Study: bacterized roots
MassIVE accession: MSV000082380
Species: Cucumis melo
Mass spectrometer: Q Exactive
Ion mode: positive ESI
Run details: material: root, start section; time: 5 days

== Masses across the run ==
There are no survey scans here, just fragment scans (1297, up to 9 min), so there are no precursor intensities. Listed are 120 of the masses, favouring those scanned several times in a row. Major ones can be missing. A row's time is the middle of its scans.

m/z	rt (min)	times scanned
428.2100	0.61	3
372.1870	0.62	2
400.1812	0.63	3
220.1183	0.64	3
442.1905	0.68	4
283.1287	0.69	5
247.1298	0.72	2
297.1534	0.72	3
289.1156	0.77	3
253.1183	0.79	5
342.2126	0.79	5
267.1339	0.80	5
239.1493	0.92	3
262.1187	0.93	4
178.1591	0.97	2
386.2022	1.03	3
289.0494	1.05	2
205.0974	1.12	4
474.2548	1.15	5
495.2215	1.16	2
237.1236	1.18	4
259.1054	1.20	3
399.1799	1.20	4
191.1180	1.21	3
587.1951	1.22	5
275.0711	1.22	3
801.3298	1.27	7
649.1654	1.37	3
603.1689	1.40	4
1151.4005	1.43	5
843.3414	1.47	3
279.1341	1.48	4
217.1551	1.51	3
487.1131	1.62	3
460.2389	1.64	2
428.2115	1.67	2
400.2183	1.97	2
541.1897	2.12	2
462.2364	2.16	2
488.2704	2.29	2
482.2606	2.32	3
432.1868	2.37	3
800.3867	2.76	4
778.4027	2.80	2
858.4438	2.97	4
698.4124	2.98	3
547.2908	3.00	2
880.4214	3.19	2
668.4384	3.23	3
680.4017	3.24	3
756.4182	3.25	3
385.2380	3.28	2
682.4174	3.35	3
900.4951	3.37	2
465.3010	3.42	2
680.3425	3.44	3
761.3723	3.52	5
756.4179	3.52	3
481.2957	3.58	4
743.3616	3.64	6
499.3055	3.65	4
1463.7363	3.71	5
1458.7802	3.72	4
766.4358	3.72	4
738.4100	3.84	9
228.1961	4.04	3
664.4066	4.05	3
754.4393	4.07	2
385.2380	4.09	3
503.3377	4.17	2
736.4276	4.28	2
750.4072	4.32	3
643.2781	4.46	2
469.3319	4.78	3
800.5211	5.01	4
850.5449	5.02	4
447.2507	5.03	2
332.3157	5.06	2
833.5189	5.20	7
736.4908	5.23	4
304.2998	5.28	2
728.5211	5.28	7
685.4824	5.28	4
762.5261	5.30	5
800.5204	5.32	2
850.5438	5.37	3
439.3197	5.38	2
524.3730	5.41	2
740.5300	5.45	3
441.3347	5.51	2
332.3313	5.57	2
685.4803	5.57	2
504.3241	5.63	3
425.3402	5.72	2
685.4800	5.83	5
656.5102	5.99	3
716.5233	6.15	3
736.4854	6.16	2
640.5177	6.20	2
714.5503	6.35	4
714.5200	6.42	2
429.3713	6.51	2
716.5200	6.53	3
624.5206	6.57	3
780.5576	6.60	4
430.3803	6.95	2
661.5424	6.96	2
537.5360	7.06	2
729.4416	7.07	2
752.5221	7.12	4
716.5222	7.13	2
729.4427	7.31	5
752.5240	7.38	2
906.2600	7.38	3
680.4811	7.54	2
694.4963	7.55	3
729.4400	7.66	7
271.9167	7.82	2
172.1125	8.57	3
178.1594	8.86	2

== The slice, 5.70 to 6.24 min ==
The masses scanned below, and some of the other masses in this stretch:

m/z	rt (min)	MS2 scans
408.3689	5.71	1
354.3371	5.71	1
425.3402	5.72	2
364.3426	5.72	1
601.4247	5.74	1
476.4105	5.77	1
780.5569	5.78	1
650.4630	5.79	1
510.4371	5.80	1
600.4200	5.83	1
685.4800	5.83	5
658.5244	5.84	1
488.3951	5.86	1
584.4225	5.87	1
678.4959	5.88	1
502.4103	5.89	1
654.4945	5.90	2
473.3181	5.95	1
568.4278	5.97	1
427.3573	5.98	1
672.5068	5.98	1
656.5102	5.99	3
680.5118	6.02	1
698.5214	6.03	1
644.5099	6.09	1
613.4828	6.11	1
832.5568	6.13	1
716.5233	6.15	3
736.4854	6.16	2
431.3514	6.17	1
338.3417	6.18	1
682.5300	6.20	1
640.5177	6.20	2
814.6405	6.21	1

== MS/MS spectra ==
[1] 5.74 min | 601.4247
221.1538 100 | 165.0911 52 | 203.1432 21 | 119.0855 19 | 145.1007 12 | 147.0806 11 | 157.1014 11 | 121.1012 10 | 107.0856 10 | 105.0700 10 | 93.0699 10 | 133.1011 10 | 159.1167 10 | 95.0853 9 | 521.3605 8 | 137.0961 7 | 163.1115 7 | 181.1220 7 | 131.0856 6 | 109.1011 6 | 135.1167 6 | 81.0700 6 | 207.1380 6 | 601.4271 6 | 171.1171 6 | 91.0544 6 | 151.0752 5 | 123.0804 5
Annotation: Composition C40H57O4+; not identified further.
Annotated peaks: 81.0700: C6H9+ | 91.0544: C7H7+ | 93.0699: C7H9+ | 95.0853: C7H11+ | 105.0700: C8H9+ | 107.0856: C8H11+ | 109.1011: C8H13+ | 119.0855: C9H11+ | 121.1012: C9H13+ | 123.0804: C8H11O+ | 131.0856: C10H11+ | 133.1011: C10H13+ | 135.1167: C10H15+ | 137.0961: C9H13O+ | 145.1007: C11H13+ | 147.0806: C10H11O+ | 151.0752: C9H11O2+ | 157.1014: C12H13+ | 159.1167: C12H15+ | 163.1115: C11H15O+ | 165.0911: C10H13O2+ | 171.1171: C13H15+ | 181.1220: C11H17O2+ | 203.1432: C14H19O+ | 207.1380: C13H19O2+ | 221.1538: C14H21O2+ | 521.3605: C34H49O4+ | 601.4271: C40H57O4+ precursor

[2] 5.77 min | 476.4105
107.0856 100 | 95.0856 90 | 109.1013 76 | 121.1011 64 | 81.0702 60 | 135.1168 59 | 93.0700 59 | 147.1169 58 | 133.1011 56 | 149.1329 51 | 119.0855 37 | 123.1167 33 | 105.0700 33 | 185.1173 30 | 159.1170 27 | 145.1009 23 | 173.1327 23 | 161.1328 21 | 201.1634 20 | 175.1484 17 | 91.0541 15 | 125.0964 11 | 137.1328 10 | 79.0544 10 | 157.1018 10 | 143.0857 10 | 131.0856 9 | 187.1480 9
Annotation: Likely formula C30H50O3 ([M+NH4]+, ion C30H54NO3+).
Annotated peaks: 79.0544: C6H7+ | 81.0702: C6H9+ | 91.0541: C7H7+ | 93.0700: C7H9+ | 95.0856: C7H11+ | 105.0700: C8H9+ | 107.0856: C8H11+ | 109.1013: C8H13+ | 119.0855: C9H11+ | 121.1011: C9H13+ | 123.1167: C9H15+ | 125.0964: C8H13O+ | 131.0856: C10H11+ | 133.1011: C10H13+ | 135.1168: C10H15+ | 137.1328: C10H17+ | 143.0857: C11H11+ | 145.1009: C11H13+ | 147.1169: C11H15+ | 149.1329: C11H17+ | 157.1018: C12H13+ | 159.1170: C12H15+ | 161.1328: C12H17+ | 173.1327: C13H17+ | 175.1484: C13H19+ | 185.1173: C10H17O3+ | 187.1480: C14H19+ | 201.1634: C15H21+

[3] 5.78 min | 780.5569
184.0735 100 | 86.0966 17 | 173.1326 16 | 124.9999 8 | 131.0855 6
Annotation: PC 36:5, C44H78NO8P, [M+H]+; phosphatidylcholine by its class-specific fragments.
Annotated peaks: 86.0966: C5H12N+ | 124.9999: C2H6O4P+ | 131.0855: C10H11+ | 173.1326: C13H17+ | 184.0735: C5H15NO4P+

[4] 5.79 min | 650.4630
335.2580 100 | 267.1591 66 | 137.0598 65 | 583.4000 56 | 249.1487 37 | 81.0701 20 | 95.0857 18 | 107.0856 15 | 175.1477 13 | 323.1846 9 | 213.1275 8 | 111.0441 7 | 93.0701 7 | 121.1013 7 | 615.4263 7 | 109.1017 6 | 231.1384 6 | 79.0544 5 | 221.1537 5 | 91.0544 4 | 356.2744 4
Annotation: Likely formula C37H60O8 ([M+NH4]+, ion C37H64NO8+).
Annotated peaks: 79.0544: C6H7+ | 81.0701: C6H9+ | 91.0544: C7H7+ | 93.0701: C7H9+ | 95.0857: C7H11+ | 107.0856: C8H11+ | 109.1017: C8H13+ | 111.0441: C6H7O2+ | 121.1013: C9H13+ | 137.0598: C8H9O2+ | 175.1477: C13H19+ | 213.1275: C15H17O+ | 221.1537: C14H21O2+ | 231.1384: C15H19O2+ | 249.1487: C15H21O3+ | 267.1591: C15H23O4+ | 323.1846: C18H27O5+ | 335.2580: C21H35O3+ | 583.4000: C36H55O6+ | 615.4263: C37H59O7+

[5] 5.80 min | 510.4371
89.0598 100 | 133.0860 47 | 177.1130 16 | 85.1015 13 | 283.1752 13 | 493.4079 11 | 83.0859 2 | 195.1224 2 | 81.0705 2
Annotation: Likely formula C27H56O7 ([M+NH4]+, ion C27H60NO7+). Class: Organooxygen compounds.
Possible structures for C27H56O7 [M+NH4]+ (probability): CCCCCCCCCCCCCCCOCCOCCOCCOCCOCCOCCO: 0.50 | none of these: 0.50
Annotated peaks: 85.1015: C6H13+ | 283.1752: C12H27O7+ | 493.4079: C27H57O7+

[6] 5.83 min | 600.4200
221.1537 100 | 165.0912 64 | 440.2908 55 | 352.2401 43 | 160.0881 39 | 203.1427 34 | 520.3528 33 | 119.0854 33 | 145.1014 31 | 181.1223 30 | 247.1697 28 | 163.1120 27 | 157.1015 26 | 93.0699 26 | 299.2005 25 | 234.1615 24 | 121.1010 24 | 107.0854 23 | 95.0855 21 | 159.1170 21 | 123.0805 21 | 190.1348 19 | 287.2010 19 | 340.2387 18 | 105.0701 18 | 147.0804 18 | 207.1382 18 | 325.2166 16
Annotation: Fragments with one fitting formula: 163.1120 C11H15O+, 159.1170 C12H15+, 157.1015 C12H13+, 145.1014 C11H13+, 123.0805 C8H11O+, 121.1010 C9H13+, 119.0854 C9H11+, 107.0854 C8H11+, 105.0701 C8H9+, 95.0855 C7H11+, 93.0699 C7H9+.

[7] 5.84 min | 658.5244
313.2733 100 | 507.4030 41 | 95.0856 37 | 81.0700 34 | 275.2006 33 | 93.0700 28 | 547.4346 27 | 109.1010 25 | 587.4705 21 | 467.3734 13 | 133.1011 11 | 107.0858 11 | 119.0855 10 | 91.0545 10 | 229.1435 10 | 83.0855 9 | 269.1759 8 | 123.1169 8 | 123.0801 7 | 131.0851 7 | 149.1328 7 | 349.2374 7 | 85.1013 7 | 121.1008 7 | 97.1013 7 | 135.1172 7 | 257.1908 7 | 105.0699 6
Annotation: Likely formula C37H68O8 ([M+NH4]+, ion C37H72NO8+).
Annotated peaks: 81.0700: C6H9+ | 83.0855: C6H11+ | 85.1013: C6H13+ | 91.0545: C7H7+ | 93.0700: C7H9+ | 95.0856: C7H11+ | 97.1013: C7H13+ | 105.0699: C8H9+ | 107.0858: C8H11+ | 109.1010: C8H13+ | 119.0855: C9H11+ | 121.1008: C9H13+ | 123.0801: C8H11O+ | 123.1169: C9H15+ | 131.0851: C10H11+ | 133.1011: C10H13+ | 135.1172: C10H15+ | 149.1328: C11H17+ | 229.1435: C12H21O4+ | 257.1908: C18H25O+ | 269.1759: C15H25O4+ | 275.2006: C18H27O2+ | 313.2733: C19H37O3+ | 349.2374: C21H33O4+ | 467.3734: C28H51O5+ | 547.4346: C34H59O5+

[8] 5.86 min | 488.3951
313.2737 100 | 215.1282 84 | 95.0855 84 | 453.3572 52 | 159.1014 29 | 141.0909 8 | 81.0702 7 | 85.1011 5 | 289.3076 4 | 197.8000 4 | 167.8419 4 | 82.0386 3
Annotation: Composition C27H54NO6+; not identified further. Class: Glycerolipids.
Annotated peaks: 81.0702: C6H9+ | 85.1011: C6H13+ | 95.0855: C7H11+ | 141.0909: C8H13O2+ | 159.1014: C8H15O3+ | 215.1282: C11H19O4+ | 313.2737: C19H37O3+ | 453.3572: C27H49O5+

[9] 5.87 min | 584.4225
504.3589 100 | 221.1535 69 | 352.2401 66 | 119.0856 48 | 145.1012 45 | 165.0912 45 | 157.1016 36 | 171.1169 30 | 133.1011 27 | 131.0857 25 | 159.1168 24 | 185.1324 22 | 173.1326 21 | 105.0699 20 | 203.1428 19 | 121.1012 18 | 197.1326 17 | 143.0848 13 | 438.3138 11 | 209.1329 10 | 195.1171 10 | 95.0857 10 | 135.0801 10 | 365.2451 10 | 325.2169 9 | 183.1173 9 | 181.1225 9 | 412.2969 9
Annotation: Candidate ion formulas, none certain: C38H54N3O2+ 0.13. Fragments with one fitting formula: 173.1326 C13H17+, 171.1169 C13H15+, 159.1168 C12H15+, 157.1016 C12H13+, 145.1012 C11H13+, 143.0848 C11H11+, 133.1011 C10H13+, 131.0857 C10H11+, 121.1012 C9H13+, 119.0856 C9H11+, 105.0699 C8H9+, 95.0857 C7H11+.

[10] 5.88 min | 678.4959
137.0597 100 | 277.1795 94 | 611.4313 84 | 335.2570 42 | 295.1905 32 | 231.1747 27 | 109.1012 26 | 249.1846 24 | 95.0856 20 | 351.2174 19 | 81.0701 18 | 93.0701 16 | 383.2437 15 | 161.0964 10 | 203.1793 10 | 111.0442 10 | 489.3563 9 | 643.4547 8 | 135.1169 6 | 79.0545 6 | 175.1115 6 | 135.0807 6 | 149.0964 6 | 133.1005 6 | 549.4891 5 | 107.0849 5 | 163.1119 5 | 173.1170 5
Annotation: Likely formula C39H64O8 ([M+NH4]+, ion C39H68NO8+).
Annotated peaks: 79.0545: C6H7+ | 81.0701: C6H9+ | 93.0701: C7H9+ | 95.0856: C7H11+ | 107.0849: C8H11+ | 109.1012: C8H13+ | 111.0442: C6H7O2+ | 133.1005: C10H13+ | 135.0807: C9H11O+ | 135.1169: C10H15+ | 137.0597: C8H9O2+ | 149.0964: C10H13O+ | 161.0964: C11H13O+ | 163.1119: C11H15O+ | 173.1170: C9H17O3+ | 175.1115: C12H15O+ | 203.1793: C15H23+ | 231.1747: C16H23O+ | 249.1846: C16H25O2+ | 277.1795: C17H25O3+ | 295.1905: C17H27O4+ | 335.2570: C21H35O3+ | 351.2174: C20H31O5+ | 383.2437: C21H35O6+ | 489.3563: C30H49O5+ | 549.4891: C35H65O4+ | 611.4313: C38H59O6+ | 643.4547: C39H63O7+

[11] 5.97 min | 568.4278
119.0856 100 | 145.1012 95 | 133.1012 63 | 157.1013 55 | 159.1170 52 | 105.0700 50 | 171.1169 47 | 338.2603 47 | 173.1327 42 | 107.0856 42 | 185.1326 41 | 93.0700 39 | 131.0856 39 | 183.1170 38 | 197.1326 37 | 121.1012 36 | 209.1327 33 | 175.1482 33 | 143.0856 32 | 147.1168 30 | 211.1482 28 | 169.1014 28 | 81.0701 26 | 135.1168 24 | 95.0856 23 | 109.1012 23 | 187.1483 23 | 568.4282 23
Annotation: Candidate ion formulas, none certain: C36H59NO2P+ 0.11. Fragments with one fitting formula: 173.1327 C13H17+, 171.1169 C13H15+, 169.1014 C13H13+, 159.1170 C12H15+, 157.1013 C12H13+, 147.1168 C11H15+, 145.1012 C11H13+, 143.0856 C11H11+, 135.1168 C10H15+, 133.1012 C10H13+, 131.0856 C10H11+, 121.1012 C9H13+, 119.0856 C9H11+, 109.1012 C8H13+, 107.0856 C8H11+, 105.0700 C8H9+, 95.0856 C7H11+, 93.0700 C7H9+, 81.0701 C6H9+.

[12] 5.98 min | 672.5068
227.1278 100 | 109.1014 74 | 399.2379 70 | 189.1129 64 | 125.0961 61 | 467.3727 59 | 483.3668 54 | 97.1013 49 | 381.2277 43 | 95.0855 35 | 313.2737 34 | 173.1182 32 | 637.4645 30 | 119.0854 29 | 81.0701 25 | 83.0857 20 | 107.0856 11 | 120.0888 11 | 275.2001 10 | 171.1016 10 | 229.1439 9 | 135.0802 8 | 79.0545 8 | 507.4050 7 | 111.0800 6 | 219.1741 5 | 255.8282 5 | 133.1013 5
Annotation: Tentative composition C37H70NO9+.
Annotated peaks: 79.0545: C6H7+ | 81.0701: C6H9+ | 83.0857: C6H11+ | 95.0855: C7H11+ | 97.1013: C7H13+ | 107.0856: C8H11+ | 109.1014: C8H13+ | 111.0800: C7H11O+ | 119.0854: C9H11+ | 125.0961: C8H13O+ | 133.1013: C10H13+ | 135.0802: C9H11O+ | 171.1016: C9H15O3+ | 173.1182: C9H17O3+ | 189.1129: C9H17O4+ | 219.1741: C15H23O+ | 227.1278: C12H19O4+ | 229.1439: C12H21O4+ | 275.2001: C18H27O2+ | 313.2737: C19H37O3+ | 399.2379: C21H35O7+ | 467.3727: C28H51O5+ | 483.3668: C28H51O6+ | 507.4050: C31H55O5+

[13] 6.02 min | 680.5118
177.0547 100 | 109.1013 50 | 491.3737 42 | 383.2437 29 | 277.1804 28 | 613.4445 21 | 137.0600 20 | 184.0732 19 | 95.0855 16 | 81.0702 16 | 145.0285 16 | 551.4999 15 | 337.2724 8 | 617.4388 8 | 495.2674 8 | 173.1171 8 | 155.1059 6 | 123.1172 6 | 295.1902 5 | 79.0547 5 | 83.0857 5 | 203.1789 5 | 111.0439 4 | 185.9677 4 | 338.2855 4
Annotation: [M+NH4]+ of C39H66O8; a weak lead is COc1cc(C=CC(=O)OCCCCCCCCCCCCCCCCCCCCCCCCCC(=O)OCC(O)CO)ccc1O or something close to it.
Annotated peaks: 79.0547: C6H7+ | 81.0702: C6H9+ | 83.0857: C6H11+ | 95.0855: C7H11+ | 109.1013: C8H13+ | 123.1172: C9H15+ | 137.0600: C8H9O2+ | 145.0285: C9H5O2+ | 155.1059: C9H15O2+ | 173.1171: C9H17O3+ | 177.0547: C10H9O3+ | 203.1789: C15H23+ | 277.1804: C17H25O3+ | 295.1902: C17H27O4+ | 337.2724: C21H37O3+ | 383.2437: C21H35O6+ | 491.3737: C30H51O5+ | 613.4445: C38H61O6+ | 617.4388: C37H61O7+

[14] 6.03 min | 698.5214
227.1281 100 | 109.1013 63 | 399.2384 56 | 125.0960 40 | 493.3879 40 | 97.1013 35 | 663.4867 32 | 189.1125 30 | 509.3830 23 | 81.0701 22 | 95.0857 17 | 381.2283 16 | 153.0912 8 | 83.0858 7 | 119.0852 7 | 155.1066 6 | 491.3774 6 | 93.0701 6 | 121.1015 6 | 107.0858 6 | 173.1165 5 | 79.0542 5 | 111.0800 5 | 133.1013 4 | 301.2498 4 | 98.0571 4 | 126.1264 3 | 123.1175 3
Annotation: Tentative composition C39H72NO9+.
Annotated peaks: 79.0542: C6H7+ | 81.0701: C6H9+ | 83.0858: C6H11+ | 93.0701: C7H9+ | 95.0857: C7H11+ | 97.1013: C7H13+ | 107.0858: C8H11+ | 109.1013: C8H13+ | 111.0800: C7H11O+ | 119.0852: C9H11+ | 121.1015: C9H13+ | 125.0960: C8H13O+ | 133.1013: C10H13+ | 153.0912: C9H13O2+ | 155.1066: C9H15O2+ | 173.1165: C9H17O3+ | 189.1125: C9H17O4+ | 227.1281: C12H19O4+ | 381.2283: C21H33O6+ | 399.2384: C21H35O7+ | 493.3879: C30H53O5+ | 509.3830: C30H53O6+ | 663.4867: C39H67O8+

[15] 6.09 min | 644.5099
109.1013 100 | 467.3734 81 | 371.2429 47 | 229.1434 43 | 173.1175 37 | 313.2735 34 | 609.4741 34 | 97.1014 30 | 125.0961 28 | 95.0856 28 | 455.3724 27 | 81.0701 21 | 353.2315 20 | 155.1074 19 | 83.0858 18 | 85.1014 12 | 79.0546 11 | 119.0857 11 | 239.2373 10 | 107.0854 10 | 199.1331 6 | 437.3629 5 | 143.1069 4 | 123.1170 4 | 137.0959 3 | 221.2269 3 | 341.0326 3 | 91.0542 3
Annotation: Tentative composition C36H70NO8+.
Annotated peaks: 79.0546: C6H7+ | 81.0701: C6H9+ | 83.0858: C6H11+ | 85.1014: C6H13+ | 95.0856: C7H11+ | 97.1014: C7H13+ | 107.0854: C8H11+ | 109.1013: C8H13+ | 119.0857: C9H11+ | 123.1170: C9H15+ | 125.0961: C8H13O+ | 143.1069: C8H15O2+ | 155.1074: C9H15O2+ | 173.1175: C9H17O3+ | 199.1331: C11H19O3+ | 229.1434: C12H21O4+ | 239.2373: C16H31O+ | 313.2735: C19H37O3+ | 353.2315: C20H33O5+ | 371.2429: C20H35O6+ | 437.3629: C27H49O4+ | 455.3724: C27H51O5+ | 467.3734: C28H51O5+ | 609.4741: C36H65O7+

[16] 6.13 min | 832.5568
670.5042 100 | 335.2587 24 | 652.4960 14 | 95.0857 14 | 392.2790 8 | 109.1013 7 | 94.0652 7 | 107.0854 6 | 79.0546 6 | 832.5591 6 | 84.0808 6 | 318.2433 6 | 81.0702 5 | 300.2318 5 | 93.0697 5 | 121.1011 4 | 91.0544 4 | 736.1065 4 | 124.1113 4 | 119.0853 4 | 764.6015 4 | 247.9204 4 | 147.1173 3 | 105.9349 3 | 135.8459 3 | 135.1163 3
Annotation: Neutral losses: C6H10O5 to 670.5042. Fragments with one fitting formula: 109.1013 C8H13+, 107.0854 C8H11+, 95.0857 C7H11+, 94.0652 C6H8N+, 84.0808 C5H10N+, 81.0702 C6H9+, 79.0546 C6H7+.

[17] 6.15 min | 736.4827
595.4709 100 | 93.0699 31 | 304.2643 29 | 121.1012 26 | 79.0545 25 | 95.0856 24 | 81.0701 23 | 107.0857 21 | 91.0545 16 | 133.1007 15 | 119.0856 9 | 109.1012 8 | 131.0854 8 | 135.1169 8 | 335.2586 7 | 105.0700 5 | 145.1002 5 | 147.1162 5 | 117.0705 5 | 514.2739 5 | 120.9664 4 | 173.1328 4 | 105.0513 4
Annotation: Fragments with one fitting formula: 135.1169 C10H15+, 133.1007 C10H13+, 131.0854 C10H11+, 121.1012 C9H13+, 119.0856 C9H11+, 109.1012 C8H13+, 107.0857 C8H11+, 105.0700 C8H9+, 95.0856 C7H11+, 93.0699 C7H9+, 91.0545 C7H7+, 81.0701 C6H9+, 79.0545 C6H7+.

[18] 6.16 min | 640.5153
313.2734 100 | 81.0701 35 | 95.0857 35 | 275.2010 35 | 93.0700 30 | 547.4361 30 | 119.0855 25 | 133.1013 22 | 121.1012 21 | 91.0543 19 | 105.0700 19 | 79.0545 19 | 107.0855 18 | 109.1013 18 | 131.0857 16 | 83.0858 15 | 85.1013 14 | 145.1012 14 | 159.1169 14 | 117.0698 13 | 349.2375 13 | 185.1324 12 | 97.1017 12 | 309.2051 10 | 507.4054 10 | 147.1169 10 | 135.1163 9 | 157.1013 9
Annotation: Tentative composition C37H70NO7+.
Annotated peaks: 79.0545: C6H7+ | 81.0701: C6H9+ | 83.0858: C6H11+ | 85.1013: C6H13+ | 91.0543: C7H7+ | 93.0700: C7H9+ | 95.0857: C7H11+ | 97.1017: C7H13+ | 105.0700: C8H9+ | 107.0855: C8H11+ | 109.1013: C8H13+ | 117.0698: C9H9+ | 119.0855: C9H11+ | 121.1012: C9H13+ | 131.0857: C10H11+ | 133.1013: C10H13+ | 135.1163: C10H15+ | 145.1012: C11H13+ | 147.1169: C11H15+ | 157.1013: C12H13+ | 159.1169: C12H15+ | 185.1324: C14H17+ | 275.2010: C18H27O2+ | 309.2051: C18H29O4+ | 313.2734: C19H37O3+ | 349.2375: C21H33O4+ | 507.4054: C31H55O5+ | 547.4361: C34H59O5+

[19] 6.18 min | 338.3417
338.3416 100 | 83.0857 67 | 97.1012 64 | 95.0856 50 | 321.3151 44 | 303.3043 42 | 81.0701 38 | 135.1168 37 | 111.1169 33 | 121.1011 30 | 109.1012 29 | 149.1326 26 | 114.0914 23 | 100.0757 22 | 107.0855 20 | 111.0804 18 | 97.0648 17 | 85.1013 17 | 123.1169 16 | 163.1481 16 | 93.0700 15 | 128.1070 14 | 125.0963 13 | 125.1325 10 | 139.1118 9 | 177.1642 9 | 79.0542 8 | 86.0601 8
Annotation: Likely formula C22H43NO ([M+H]+, ion C22H44NO+).
Annotated peaks: 79.0542: C6H7+ | 81.0701: C6H9+ | 83.0857: C6H11+ | 85.1013: C6H13+ | 86.0601: C4H8NO+ | 93.0700: C7H9+ | 95.0856: C7H11+ | 97.0648: C6H9O+ | 97.1012: C7H13+ | 100.0757: C5H10NO+ | 107.0855: C8H11+ | 109.1012: C8H13+ | 111.0804: C7H11O+ | 111.1169: C8H15+ | 114.0914: C6H12NO+ | 121.1011: C9H13+ | 123.1169: C9H15+ | 125.0963: C8H13O+ | 125.1325: C9H17+ | 128.1070: C7H14NO+ | 135.1168: C10H15+ | 139.1118: C9H15O+ | 149.1326: C11H17+ | 163.1481: C12H19+ | 177.1642: C13H21+ | 303.3043: C22H39+ | 321.3151: C22H41O+ | 338.3416: C22H44NO+ precursor

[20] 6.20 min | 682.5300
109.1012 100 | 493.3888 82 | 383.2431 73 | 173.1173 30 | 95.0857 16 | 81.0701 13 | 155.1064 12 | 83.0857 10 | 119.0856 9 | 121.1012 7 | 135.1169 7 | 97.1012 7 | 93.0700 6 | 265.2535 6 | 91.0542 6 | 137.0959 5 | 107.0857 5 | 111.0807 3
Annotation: Tentative composition C39H72NO8+.
Annotated peaks: 81.0701: C6H9+ | 83.0857: C6H11+ | 91.0542: C7H7+ | 93.0700: C7H9+ | 95.0857: C7H11+ | 97.1012: C7H13+ | 107.0857: C8H11+ | 109.1012: C8H13+ | 119.0856: C9H11+ | 121.1012: C9H13+ | 135.1169: C10H15+ | 137.0959: C9H13O+ | 155.1064: C9H15O2+ | 173.1173: C9H17O3+ | 265.2535: C18H33O+ | 383.2431: C21H35O6+ | 493.3888: C30H53O5+

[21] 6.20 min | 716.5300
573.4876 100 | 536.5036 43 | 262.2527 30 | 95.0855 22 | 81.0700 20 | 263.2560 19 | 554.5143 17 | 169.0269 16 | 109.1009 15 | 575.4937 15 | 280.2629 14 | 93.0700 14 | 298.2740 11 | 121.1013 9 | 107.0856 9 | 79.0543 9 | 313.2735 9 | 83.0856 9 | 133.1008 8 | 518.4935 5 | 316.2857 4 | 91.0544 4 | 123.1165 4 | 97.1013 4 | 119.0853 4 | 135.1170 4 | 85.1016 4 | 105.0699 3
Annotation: Candidate ion formulas, none certain: C39H74NO10+ 0.47. Fragments with one fitting formula: 133.1008 C10H13+, 121.1013 C9H13+, 109.1009 C8H13+, 107.0856 C8H11+, 95.0855 C7H11+, 93.0700 C7H9+, 83.0856 C6H11+, 81.0700 C6H9+, 79.0543 C6H7+.

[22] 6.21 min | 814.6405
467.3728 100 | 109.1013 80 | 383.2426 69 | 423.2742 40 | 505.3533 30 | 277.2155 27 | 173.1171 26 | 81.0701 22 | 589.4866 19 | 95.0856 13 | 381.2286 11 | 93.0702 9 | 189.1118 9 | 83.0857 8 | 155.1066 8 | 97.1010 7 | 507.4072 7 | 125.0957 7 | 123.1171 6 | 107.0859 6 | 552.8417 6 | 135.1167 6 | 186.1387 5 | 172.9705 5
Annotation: Fragments with one fitting formula: 135.1167 C10H15+, 123.1171 C9H15+, 109.1013 C8H13+, 107.0859 C8H11+, 97.1010 C7H13+, 95.0856 C7H11+, 93.0702 C7H9+, 83.0857 C6H11+, 81.0701 C6H9+.

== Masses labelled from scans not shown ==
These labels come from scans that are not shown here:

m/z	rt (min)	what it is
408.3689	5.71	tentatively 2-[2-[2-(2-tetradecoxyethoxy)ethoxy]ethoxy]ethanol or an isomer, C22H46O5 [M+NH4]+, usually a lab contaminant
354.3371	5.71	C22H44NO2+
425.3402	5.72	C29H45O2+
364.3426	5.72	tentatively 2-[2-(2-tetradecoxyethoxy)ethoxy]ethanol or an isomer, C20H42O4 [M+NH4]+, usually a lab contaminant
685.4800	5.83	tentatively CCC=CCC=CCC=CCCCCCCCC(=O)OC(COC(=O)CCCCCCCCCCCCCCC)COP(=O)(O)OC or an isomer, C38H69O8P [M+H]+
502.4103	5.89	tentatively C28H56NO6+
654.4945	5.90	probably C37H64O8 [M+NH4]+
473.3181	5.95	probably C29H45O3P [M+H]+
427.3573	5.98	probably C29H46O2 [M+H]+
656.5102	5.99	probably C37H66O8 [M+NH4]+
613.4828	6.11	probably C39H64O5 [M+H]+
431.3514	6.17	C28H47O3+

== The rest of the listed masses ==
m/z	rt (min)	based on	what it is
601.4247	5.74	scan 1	C40H57O4+
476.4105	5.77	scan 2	probably C30H50O3 [M+NH4]+
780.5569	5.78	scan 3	PC 36:5, C44H78NO8P [M+H]+
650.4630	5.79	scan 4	probably C37H60O8 [M+NH4]+
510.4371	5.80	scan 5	probably C27H56O7 [M+NH4]+
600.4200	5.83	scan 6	unlabelled
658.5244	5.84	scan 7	probably C37H68O8 [M+NH4]+
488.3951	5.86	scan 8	C27H54NO6+
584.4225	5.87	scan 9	unlabelled
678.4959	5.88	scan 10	probably C39H64O8 [M+NH4]+
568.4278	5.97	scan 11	unlabelled
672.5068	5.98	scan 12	tentatively C37H70NO9+
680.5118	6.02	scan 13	tentatively COc1cc(C=CC(=O)OCCCCCCCCCCCCCCCCCCCCCCCCCC(=O)OCC(O)CO)ccc1O or an isomer, C39H66O8 [M+NH4]+
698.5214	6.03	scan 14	tentatively C39H72NO9+
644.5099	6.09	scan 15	tentatively C36H70NO8+
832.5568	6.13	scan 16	unlabelled
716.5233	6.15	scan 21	unlabelled
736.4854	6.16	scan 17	unlabelled
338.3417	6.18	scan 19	probably C22H43NO [M+H]+
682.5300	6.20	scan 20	tentatively C39H72NO8+
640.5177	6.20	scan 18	tentatively C37H70NO7+
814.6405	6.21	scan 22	unlabelled